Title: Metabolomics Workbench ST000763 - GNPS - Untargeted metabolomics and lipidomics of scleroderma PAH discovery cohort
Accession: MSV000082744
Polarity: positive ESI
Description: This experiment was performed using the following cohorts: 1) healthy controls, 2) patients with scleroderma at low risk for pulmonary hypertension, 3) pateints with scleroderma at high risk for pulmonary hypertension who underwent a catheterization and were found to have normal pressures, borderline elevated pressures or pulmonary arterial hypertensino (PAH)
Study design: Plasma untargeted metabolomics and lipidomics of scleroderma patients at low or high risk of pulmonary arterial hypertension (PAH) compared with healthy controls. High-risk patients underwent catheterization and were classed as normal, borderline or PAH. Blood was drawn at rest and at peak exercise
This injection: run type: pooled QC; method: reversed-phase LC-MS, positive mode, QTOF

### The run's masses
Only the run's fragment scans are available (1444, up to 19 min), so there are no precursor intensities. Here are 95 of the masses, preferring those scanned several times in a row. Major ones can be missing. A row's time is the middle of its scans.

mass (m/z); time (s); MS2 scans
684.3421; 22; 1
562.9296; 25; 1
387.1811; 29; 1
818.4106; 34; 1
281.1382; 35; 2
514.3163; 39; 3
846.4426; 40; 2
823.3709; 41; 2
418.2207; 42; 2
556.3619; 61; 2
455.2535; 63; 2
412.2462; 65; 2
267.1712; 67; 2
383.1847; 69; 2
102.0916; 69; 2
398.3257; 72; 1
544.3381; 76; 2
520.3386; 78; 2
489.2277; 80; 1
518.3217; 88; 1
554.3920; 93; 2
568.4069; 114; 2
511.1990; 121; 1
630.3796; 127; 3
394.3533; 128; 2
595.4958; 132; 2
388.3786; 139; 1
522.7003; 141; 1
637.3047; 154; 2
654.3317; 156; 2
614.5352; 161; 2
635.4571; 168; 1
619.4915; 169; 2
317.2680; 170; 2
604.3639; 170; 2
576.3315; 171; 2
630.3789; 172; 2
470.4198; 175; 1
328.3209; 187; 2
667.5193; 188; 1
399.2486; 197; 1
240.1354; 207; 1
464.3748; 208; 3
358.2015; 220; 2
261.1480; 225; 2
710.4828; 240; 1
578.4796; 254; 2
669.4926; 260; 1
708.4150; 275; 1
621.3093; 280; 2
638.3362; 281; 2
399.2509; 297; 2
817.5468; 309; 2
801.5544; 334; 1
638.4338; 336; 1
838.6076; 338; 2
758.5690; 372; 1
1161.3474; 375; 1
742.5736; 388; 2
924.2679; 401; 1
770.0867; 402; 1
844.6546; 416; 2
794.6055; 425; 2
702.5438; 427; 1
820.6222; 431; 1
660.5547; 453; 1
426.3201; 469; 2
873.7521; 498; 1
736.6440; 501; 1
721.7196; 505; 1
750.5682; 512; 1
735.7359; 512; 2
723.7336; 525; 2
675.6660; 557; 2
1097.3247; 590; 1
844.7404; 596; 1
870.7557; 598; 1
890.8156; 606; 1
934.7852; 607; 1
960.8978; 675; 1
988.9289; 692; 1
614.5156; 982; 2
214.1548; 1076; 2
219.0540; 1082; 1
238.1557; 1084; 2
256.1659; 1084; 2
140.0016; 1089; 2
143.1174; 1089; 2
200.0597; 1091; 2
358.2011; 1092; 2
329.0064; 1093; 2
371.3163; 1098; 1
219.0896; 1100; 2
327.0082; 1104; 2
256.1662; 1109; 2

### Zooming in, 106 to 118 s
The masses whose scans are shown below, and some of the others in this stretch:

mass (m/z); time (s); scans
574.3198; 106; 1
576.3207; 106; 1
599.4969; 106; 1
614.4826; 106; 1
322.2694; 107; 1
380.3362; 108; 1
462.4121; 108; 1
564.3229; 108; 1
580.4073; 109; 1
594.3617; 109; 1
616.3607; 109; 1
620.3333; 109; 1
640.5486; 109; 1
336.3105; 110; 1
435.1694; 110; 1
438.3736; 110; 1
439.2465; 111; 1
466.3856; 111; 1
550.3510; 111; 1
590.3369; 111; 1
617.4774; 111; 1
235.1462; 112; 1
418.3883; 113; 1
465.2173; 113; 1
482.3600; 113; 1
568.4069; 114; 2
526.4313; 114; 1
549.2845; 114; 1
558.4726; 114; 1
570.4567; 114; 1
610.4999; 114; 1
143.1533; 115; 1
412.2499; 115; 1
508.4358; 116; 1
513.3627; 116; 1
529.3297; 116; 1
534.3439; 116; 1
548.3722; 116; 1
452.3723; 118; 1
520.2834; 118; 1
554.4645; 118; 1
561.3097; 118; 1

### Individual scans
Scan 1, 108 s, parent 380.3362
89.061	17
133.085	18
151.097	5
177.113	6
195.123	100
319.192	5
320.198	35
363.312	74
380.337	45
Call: Neutral losses: NH3 to 363.312. Fragments: 363.312 C20H43O5+, 195.123 C8H19O5+, 151.097 C6H15O4+. [M+NH4]+ of C20H42O5; probably 3,6,9,12-Tetraoxatetracosan-1-ol, CCCCCCCCCCCCOCCOCCOCCOCCO or a near isomer. Confidence 0.78. Class: Organooxygen compounds.

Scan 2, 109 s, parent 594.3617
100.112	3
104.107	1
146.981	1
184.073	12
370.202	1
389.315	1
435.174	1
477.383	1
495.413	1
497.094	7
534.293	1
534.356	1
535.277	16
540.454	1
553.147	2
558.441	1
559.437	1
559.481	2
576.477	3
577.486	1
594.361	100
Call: Small ions: 104.107 C5H14NO+, 100.112 C6H14N+.

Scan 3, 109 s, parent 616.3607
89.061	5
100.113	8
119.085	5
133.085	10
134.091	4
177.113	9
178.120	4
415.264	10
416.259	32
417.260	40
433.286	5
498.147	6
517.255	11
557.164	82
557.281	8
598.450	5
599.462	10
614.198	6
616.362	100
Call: Best ion formula, uncertain: C29H56NNaO9P+. This ion alone may not settle the call. Confidence 0.69.

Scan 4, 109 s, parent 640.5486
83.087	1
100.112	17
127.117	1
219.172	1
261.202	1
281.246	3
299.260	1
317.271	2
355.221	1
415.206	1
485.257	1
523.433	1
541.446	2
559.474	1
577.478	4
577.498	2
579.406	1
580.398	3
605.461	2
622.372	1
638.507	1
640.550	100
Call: Small ions: 100.112 C6H14N+, 83.087 C6H11+.

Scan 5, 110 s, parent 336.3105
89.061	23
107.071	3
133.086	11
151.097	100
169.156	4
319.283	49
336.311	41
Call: Neutral losses: NH3 to 319.283. [M+NH4]+ of C18H38O4; probably Triethylene Glycol Monododecyl Ether, CCCCCCCCCCCCOCCOCCOCCO or a near isomer. Confidence 0.80. Class: Organooxygen compounds.

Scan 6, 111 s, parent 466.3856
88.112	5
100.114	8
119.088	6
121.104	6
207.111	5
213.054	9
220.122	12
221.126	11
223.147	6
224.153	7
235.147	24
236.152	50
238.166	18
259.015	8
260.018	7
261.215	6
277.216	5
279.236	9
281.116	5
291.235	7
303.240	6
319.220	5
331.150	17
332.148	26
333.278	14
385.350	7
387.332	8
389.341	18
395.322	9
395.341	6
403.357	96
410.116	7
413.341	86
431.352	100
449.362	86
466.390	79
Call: Best ion formula, uncertain: C28H52NO4+. Confidence 0.76.
Candidates for C28H48O4 [M+NH4]+, with the chance of each: CC(C)CCCC(C)C1CCC2C(CC(=O)O)C(C3(C)CCC(O)CC3=O)CCC2(C)C1 0.21 | CC=CCC1C(CC)C=CC(CCCCCCCC(=O)O)C1CCCCCCCC(=O)O 0.03 | something else 0.76

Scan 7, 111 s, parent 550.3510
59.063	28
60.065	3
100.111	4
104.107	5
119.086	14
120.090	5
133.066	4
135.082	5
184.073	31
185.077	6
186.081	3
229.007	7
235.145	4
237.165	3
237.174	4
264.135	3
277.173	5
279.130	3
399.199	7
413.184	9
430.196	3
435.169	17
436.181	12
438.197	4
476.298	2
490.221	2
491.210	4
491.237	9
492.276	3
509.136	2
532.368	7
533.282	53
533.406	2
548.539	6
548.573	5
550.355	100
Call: Composition C27H53NO8P+; not identified further. A better scan would help confirm this.

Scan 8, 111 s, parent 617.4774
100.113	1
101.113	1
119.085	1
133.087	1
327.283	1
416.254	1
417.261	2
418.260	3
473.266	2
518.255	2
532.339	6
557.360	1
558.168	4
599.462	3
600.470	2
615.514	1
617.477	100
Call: Best ion formula, uncertain: C36H66NaO6+. This ion alone may not settle the call.

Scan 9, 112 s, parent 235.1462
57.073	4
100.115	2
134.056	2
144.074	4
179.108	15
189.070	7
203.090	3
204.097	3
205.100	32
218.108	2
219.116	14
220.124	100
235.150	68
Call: Assigned ions: 219.116 C17H15+, 205.100 C16H13+. Best ion formula, uncertain: C18H19+. Confidence 0.70.

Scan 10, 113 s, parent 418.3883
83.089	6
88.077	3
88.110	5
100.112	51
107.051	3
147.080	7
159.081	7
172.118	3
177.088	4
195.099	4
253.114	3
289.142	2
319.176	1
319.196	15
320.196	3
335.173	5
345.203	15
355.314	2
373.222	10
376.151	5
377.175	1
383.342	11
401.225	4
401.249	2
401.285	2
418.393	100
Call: Small ions: 172.118 C6H14N5O+, 100.112 C6H14N+, 88.077 C4H10NO+. Formula candidates: C24H52NO4+, score 0.21.

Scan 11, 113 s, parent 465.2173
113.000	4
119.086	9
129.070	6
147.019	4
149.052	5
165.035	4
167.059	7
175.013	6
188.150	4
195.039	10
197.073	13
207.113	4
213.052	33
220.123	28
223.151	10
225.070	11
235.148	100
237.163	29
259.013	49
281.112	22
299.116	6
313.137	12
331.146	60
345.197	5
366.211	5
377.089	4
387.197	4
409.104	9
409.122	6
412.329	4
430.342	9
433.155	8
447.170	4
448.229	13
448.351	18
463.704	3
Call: Small ions: 129.070 C10H9+, 119.086 C9H11+.

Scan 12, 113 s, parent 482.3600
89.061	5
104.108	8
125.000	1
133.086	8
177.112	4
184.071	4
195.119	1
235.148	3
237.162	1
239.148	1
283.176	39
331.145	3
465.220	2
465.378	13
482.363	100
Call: Best ion formula, uncertain: C24H53NO6P+.

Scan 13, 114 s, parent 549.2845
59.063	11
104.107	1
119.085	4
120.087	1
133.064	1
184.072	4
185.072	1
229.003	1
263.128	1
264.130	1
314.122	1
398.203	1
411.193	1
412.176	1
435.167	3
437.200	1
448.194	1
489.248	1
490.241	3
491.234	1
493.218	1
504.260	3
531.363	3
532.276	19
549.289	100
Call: Neutral losses: CH3NO to 504.260. Small ions: 119.085 C9H11+, 104.107 C5H14NO+.

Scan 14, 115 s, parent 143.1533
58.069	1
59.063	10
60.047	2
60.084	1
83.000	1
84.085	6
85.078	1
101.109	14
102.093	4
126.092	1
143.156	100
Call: Best ion formula, uncertain: C8H19N2+. A better scan would help confirm this.

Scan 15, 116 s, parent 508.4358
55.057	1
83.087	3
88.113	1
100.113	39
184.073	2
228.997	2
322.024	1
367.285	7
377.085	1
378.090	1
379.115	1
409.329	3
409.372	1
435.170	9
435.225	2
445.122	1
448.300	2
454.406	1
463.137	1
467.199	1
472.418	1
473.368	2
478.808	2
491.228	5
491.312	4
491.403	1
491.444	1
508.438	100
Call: Small ions: 100.113 C6H14N+. Formula candidates: C31H58NO4+, score 0.31.

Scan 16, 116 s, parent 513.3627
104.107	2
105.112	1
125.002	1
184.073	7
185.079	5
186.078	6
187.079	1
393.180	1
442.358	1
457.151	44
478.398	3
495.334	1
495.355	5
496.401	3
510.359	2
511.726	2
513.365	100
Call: Best ion formula, uncertain: C24H54N2O7P+. This ion alone may not settle the call.

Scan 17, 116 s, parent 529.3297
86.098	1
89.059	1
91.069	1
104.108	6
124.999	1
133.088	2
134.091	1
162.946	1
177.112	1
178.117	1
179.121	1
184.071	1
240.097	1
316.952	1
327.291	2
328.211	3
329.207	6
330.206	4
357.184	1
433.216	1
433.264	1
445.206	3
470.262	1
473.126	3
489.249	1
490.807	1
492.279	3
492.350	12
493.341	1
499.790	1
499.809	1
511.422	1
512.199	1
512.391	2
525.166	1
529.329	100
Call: Small ions: 104.108 C5H14NO+, 89.059 C4H9O2+. Commonly read as 104.108 (choline), though other structures fit.

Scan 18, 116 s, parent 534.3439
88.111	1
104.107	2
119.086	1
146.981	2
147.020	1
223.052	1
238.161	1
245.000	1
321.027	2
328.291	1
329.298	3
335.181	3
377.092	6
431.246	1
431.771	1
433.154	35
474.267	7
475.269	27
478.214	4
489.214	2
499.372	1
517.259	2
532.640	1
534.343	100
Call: Neutral losses: C3H9N to 475.269. Small ions: 104.107 C5H14NO+.

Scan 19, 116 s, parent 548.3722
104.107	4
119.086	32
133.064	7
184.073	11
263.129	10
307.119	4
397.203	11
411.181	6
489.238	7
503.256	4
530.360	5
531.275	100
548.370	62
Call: Peaks explained: 530.360 C28H53NO6P+, 263.129 C15H19O4+, 184.073 C5H15NO4P+, 133.064 C9H9O+, 119.086 C9H11+. Composition C28H55NO7P+; not identified further.

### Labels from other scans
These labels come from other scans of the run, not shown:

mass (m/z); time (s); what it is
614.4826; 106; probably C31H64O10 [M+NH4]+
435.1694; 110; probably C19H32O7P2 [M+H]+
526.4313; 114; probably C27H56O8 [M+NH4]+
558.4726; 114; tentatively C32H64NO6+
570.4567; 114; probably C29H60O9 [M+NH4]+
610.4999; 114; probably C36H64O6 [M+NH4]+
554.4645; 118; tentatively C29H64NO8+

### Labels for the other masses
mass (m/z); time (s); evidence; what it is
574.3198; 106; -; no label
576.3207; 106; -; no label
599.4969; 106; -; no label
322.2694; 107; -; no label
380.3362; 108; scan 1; likely 3,6,9,12-Tetraoxatetracosan-1-ol or an isomer, C20H42O5 [M+NH4]+, usually a lab contaminant
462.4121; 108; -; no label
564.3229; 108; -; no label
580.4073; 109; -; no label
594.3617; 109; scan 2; no label
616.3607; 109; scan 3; tentatively C29H56NNaO9P+
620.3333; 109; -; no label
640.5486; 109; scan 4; no label
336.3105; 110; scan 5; likely Triethylene Glycol Monododecyl Ether or an isomer, C18H38O4 [M+NH4]+, usually a lab contaminant
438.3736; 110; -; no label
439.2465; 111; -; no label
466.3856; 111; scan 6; tentatively C28H52NO4+
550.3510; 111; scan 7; probably C27H53NO8P+
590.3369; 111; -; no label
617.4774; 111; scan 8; tentatively C36H66NaO6+
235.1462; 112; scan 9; tentatively C18H19+
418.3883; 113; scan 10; no label
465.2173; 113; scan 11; no label
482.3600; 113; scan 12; tentatively C24H53NO6P+
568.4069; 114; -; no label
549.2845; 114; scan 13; no label
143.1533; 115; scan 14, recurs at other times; tentatively C8H19N2+ (perhaps background, or a peak's tail)
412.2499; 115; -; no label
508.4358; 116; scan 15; no label
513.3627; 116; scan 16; tentatively C24H54N2O7P+
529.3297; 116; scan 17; no label
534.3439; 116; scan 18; no label
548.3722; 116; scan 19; probably C28H55NO7P+
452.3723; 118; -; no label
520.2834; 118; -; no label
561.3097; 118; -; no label